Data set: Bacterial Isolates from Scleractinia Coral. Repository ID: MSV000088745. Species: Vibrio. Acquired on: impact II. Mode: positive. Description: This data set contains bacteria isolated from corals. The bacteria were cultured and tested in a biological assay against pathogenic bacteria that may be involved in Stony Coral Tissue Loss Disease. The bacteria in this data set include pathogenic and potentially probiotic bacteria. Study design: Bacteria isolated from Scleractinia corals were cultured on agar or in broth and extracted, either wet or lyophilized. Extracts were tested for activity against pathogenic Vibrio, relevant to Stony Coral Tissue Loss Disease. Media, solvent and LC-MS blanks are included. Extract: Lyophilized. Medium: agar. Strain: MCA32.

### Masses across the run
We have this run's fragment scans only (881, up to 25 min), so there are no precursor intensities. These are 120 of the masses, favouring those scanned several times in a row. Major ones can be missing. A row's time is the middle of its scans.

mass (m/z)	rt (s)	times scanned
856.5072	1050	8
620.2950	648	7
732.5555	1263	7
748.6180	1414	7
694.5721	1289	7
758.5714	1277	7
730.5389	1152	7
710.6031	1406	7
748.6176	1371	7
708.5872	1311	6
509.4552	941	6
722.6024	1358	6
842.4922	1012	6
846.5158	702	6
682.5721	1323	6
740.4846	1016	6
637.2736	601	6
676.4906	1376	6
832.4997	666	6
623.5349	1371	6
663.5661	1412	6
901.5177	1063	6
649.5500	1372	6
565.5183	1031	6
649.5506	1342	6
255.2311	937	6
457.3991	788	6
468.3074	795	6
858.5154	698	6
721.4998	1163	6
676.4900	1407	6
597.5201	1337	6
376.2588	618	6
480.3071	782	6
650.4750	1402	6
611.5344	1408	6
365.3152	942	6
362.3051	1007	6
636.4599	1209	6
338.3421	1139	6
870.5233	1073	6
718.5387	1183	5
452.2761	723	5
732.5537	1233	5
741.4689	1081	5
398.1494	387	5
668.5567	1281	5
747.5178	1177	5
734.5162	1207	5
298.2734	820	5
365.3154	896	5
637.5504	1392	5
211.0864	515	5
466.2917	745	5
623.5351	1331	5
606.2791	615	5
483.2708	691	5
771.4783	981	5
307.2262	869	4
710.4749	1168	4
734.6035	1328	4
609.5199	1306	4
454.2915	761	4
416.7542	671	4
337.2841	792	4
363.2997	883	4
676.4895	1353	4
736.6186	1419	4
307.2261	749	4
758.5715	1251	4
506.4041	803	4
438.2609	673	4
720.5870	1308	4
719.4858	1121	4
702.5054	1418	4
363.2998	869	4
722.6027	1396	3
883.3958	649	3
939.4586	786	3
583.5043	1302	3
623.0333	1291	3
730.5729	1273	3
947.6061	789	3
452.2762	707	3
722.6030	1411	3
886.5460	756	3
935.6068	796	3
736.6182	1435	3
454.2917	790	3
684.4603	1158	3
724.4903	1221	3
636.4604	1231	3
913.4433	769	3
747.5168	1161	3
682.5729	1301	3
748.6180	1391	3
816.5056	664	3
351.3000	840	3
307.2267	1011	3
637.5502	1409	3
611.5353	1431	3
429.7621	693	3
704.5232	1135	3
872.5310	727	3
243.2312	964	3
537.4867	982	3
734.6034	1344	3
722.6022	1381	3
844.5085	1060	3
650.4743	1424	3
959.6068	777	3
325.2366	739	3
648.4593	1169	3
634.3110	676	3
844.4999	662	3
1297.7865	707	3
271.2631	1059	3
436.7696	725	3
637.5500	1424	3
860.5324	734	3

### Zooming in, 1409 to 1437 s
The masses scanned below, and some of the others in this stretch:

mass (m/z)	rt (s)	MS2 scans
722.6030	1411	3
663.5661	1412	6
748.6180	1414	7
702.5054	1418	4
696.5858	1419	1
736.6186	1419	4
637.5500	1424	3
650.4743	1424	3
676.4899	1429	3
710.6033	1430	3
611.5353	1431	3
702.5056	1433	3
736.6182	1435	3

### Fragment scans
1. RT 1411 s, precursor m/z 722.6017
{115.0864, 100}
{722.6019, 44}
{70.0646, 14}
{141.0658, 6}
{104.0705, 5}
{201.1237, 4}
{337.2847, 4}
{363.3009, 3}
By mass alone: 141.0658 C6H9N2O2+, 115.0864 C5H11N2O+, 70.0646 C4H8N+.

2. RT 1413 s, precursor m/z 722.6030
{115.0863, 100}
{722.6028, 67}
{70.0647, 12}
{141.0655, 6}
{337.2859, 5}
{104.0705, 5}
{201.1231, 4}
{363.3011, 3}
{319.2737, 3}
By mass alone: 141.0655 C6H9N2O2+, 115.0863 C5H11N2O+, 70.0647 C4H8N+. Ranked ion formulas (unconfirmed): C42H80N3O6+ 0.09.

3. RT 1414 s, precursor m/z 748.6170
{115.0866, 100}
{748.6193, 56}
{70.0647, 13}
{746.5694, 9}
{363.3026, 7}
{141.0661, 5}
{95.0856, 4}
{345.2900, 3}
By mass alone: 115.0866 C5H11N2O+, 70.0647 C4H8N+.

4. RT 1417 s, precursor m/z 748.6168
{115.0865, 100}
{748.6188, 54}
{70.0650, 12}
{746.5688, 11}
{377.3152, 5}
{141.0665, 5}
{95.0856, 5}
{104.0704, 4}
By mass alone: 115.0865 C5H11N2O+, 70.0650 C4H8N+.

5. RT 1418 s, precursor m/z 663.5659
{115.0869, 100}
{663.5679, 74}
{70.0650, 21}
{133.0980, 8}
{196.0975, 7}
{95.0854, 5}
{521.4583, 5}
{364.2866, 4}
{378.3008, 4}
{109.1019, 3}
Tentatively CCCCCCCC=CCCCCCCCC(=O)OC(C=CCCCCCCCC)CCCCCCC(=O)NC(CCCN)C(=O)O or a related isomer (C40H74N2O5, [M+H]+).
Peak assignments:
  m/z 70.0650 C4H8N+
  m/z 95.0854 C7H11+
  m/z 115.0869 C5H11N2O+
  m/z 133.0980 C5H13N2O2+
  m/z 196.0975 C10H14NO3+
  m/z 378.3008 C23H40NO3+
  m/z 521.4583 C33H61O4+ (C7H14N2O lost)
  m/z 663.5679 precursor
Possible structures for C40H74N2O5 [M+H]+ (probability):
  CCCCCCCC=CCCCCCCCC(=O)OC(C=CCCCCCCCC)CCCCCCC(=O)NC(CCCN)C(=O)O, p=0.09
  CCCCCC=CCC=CCCCCCCCC(=O)OC(CCCCCCCC)CCCCCCCC(=O)NC(CCCN)C(=O)O, p=0.07
  CCCCC=CCC=CC(CCCCCCC(=O)NC(CCCN)C(=O)O)OC(=O)CCCCCCCCCCCCCCCCC, p=0.06
  CCCCCC=CCC=CCCCCCCCCCC(=O)OC(CCCCCCC)CCCCCCC(=O)NC(CCCN)C(=O)O, p=0.06
  CCCCCCC=CCC=CCCCCCCCC(=O)OC(CCCCCCCC)CCCCCCC(=O)NC(CCCN)C(=O)O, p=0.05
  not listed, p=0.67

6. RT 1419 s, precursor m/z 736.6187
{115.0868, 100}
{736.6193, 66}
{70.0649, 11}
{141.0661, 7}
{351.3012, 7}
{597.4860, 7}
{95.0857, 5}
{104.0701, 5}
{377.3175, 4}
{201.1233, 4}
By mass alone: 115.0868 C5H11N2O+, 70.0649 C4H8N+. Ranked ion formulas (unconfirmed): C43H82N3O6+ 0.09.

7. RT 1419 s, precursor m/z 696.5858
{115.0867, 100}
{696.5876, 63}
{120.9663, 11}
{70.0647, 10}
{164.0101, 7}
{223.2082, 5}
By mass alone: 115.0867 C5H11N2O+, 70.0647 C4H8N+.

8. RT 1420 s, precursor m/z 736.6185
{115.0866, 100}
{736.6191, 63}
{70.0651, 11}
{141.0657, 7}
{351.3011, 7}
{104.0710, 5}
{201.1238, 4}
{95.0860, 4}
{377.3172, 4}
By mass alone: 141.0657 C6H9N2O2+, 115.0866 C5H11N2O+, 104.0710 C4H10NO2+, 70.0651 C4H8N+. Ranked ion formulas (unconfirmed): C43H82N3O6+ 0.09.

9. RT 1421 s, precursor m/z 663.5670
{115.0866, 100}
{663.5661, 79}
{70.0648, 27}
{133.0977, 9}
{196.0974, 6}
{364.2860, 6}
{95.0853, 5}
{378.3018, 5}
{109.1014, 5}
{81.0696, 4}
Ion C40H75N2O5+, likely [M+H]+ of C40H74N2O5; structure open.
Peak assignments:
  m/z 70.0648 C4H8N+
  m/z 95.0853 C7H11+
  m/z 109.1014 C8H13+
  m/z 115.0866 C5H11N2O+
  m/z 133.0977 C5H13N2O2+
  m/z 196.0974 C10H14NO3+
  m/z 364.2860 C22H38NO3+
  m/z 378.3018 C23H40NO3+
  m/z 663.5661 precursor
Possible structures for C40H74N2O5 [M+H]+ (probability):
  CCCCCCCC=CCCCCCCCC(=O)OC(C=CCCCCCCCC)CCCCCCC(=O)NC(CCCN)C(=O)O, p=0.08
  CCCCCC=CCC=CCCCCCCCC(=O)OC(CCCCCCCC)CCCCCCCC(=O)NC(CCCN)C(=O)O, p=0.04
  CCCCCC=CCC=CCCCCCCCCCCCC(=O)OC(CCCCCC)CCCCCC(=O)NC(CCCN)C(=O)O, p=0.03
  not listed, p=0.85

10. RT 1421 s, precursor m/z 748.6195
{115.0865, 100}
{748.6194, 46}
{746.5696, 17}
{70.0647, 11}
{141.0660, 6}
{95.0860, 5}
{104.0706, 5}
By mass alone: 115.0865 C5H11N2O+, 95.0860 C7H11+, 70.0647 C4H8N+.

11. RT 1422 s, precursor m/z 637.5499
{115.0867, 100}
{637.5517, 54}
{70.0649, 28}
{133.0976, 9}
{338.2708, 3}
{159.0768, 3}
Ion C38H73N2O5+, likely [M+H]+ of C38H72N2O5; structure open. Likely class: Carboxylic acids and derivatives.
Peak assignments:
  m/z 70.0649 C4H8N+
  m/z 115.0867 C5H11N2O+
  m/z 133.0976 C5H13N2O2+
  m/z 637.5517 precursor
Possible structures for C38H72N2O5 [M+H]+ (probability):
  CCCCCCCCC=CCCCCCCCC(=O)OC(CCCCCCC)CCCCCCC(=O)NC(CCCN)C(=O)O, p=0.12
  CCCCCCC=CCCCCCCCC(=O)OC(CCCCCCCC)CCCCCCCC(=O)NC(CCCN)C(=O)O, p=0.04
  CCCCCCCCC=CCCCCCCCC(=O)OC(CCCCCCCCCCCC)CC(=O)NC(CCCN)C(=O)O (in silico), p=0.04
  CCCCCCCCC=CCCCCCCCCCC(=O)OC(CCCCCC)CCCCCC(=O)NC(CCCN)C(=O)O, p=0.03
  not listed, p=0.77

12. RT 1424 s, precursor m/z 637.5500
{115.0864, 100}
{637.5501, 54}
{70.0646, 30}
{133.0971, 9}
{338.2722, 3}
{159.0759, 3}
Ion C38H73N2O5+, likely [M+H]+ of C38H72N2O5; structure open.
Peak assignments:
  m/z 70.0646 C4H8N+
  m/z 115.0864 C5H11N2O+
  m/z 133.0971 C5H13N2O2+
  m/z 637.5501 precursor
Possible structures for C38H72N2O5 [M+H]+ (probability):
  CCCCCCCCC=CCCCCCCCC(=O)OC(CCCCCCC)CCCCCCC(=O)NC(CCCN)C(=O)O, p=0.12
  CCCCCCC=CCCCCCCCC(=O)OC(CCCCCCCC)CCCCCCCC(=O)NC(CCCN)C(=O)O, p=0.04
  CCCCCCCCC=CCCCCCCCC(=O)OC(CCCCCCCCCCCC)CC(=O)NC(CCCN)C(=O)O (in silico), p=0.04
  CCCCCCCCC=CCCCCCCCCCC(=O)OC(CCCCCC)CCCCCC(=O)NC(CCCN)C(=O)O, p=0.03
  not listed, p=0.77

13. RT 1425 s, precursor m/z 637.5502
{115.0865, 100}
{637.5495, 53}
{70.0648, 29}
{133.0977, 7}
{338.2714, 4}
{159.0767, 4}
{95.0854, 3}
Ion C38H73N2O5+, likely [M+H]+ of C38H72N2O5; structure open. Likely class: Carboxylic acids and derivatives.
Peak assignments:
  m/z 70.0648 C4H8N+
  m/z 115.0865 C5H11N2O+
  m/z 133.0977 C5H13N2O2+
  m/z 637.5495 precursor
Possible structures for C38H72N2O5 [M+H]+ (probability):
  CCCCCCCCC=CCCCCCCCC(=O)OC(CCCCCCC)CCCCCCC(=O)NC(CCCN)C(=O)O, p=0.12
  CCCCCCC=CCCCCCCCC(=O)OC(CCCCCCCC)CCCCCCCC(=O)NC(CCCN)C(=O)O, p=0.04
  CCCCCCCCC=CCCCCCCCC(=O)OC(CCCCCCCCCCCC)CC(=O)NC(CCCN)C(=O)O (in silico), p=0.04
  CCCCCCCCC=CCCCCCCCCCC(=O)OC(CCCCCC)CCCCCC(=O)NC(CCCN)C(=O)O, p=0.03
  not listed, p=0.77

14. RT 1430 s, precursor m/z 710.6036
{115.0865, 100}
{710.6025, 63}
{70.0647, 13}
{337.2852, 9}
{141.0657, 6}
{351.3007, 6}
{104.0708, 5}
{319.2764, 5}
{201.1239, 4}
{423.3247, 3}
Ion C41H80N3O6+, likely [M+H]+ of C41H79N3O6; structure open.
Peak assignments:
  m/z 70.0647 C4H8N+
  m/z 104.0708 C4H10NO2+
  m/z 115.0865 C5H11N2O+
  m/z 141.0657 C6H9N2O2+
  m/z 337.2852 C20H37N2O2+
  m/z 351.3007 C21H39N2O2+
  m/z 710.6025 precursor
Possible structures for C41H79N3O6 [M+H]+ (probability):
  CCCCCCCCCCCCCCCC(=O)OC(CCCCCCCCCCCCC)CC(=O)NC(CCCN)C(=O)NCCCC(=O)O (in silico), p=0.11
  not listed, p=0.89

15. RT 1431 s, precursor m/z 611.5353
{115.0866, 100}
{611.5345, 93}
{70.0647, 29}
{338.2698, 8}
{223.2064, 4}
Ion C36H71N2O5+, likely [M+H]+ of C36H70N2O5; structure open.
Peak assignments:
  m/z 70.0647 C4H8N+
  m/z 115.0866 C5H11N2O+
  m/z 338.2698 C20H36NO3+
  m/z 611.5345 precursor
Possible structures for C36H70N2O5 [M+H]+ (probability):
  5-amino-2-(9-decanoyloxyhenicosanoylamino)pentanoic acid, CCCCCCCCCCCCC(CCCCCCCC(=O)NC(CCCN)C(=O)O)OC(=O)CCCCCCCCC, p=0.24
  5-amino-2-(7-henicosanoyloxydecanoylamino)pentanoic acid, CCCCCCCCCCCCCCCCCCCCC(=O)OC(CCC)CCCCCC(=O)NC(CCCN)C(=O)O, p=0.10
  5-amino-2-(9-undecanoyloxyicosanoylamino)pentanoic acid, CCCCCCCCCCCC(CCCCCCCC(=O)NC(CCCN)C(=O)O)OC(=O)CCCCCCCCCC, p=0.06
  5-amino-2-(9-dodecanoyloxynonadecanoylamino)pentanoic acid, CCCCCCCCCCCC(=O)OC(CCCCCCCCCC)CCCCCCCC(=O)NC(CCCN)C(=O)O, p=0.06
  5-amino-2-(9-tridecanoyloxyoctadecanoylamino)pentanoic acid, CCCCCCCCCCCCC(=O)OC(CCCCCCCCC)CCCCCCCC(=O)NC(CCCN)C(=O)O, p=0.06
  not listed, p=0.48

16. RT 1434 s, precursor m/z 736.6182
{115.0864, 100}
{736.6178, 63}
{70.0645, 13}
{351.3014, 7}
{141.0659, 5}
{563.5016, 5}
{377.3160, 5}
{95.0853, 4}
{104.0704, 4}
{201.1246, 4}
By mass alone: 115.0864 C5H11N2O+, 70.0645 C4H8N+. Ranked ion formulas (unconfirmed): C43H82N3O6+ 0.08.

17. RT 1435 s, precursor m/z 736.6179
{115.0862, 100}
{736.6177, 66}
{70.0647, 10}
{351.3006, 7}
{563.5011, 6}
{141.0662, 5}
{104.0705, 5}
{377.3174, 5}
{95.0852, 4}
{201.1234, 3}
By mass alone: 115.0862 C5H11N2O+, 70.0647 C4H8N+.

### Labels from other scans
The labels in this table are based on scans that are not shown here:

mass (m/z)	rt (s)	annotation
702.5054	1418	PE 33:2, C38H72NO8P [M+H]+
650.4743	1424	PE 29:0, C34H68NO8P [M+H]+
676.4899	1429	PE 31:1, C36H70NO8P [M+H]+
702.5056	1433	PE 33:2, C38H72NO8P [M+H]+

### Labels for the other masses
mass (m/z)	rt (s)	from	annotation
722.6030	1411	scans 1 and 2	unknown
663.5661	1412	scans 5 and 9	tentatively CCCCCCCC=CCCCCCCCC(=O)OC(C=CCCCCCCCC)CCCCCCC(=O)NC(CCCN)C(=O)O or an isomer, C40H74N2O5 [M+H]+
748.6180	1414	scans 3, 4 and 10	unknown
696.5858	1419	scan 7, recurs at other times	unknown (perhaps background, or a peak's tail)
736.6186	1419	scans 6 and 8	unknown
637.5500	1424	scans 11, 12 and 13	probably C38H72N2O5 [M+H]+
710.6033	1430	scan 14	probably C41H79N3O6 [M+H]+
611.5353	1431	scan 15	probably C36H70N2O5 [M+H]+
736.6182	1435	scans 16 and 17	unknown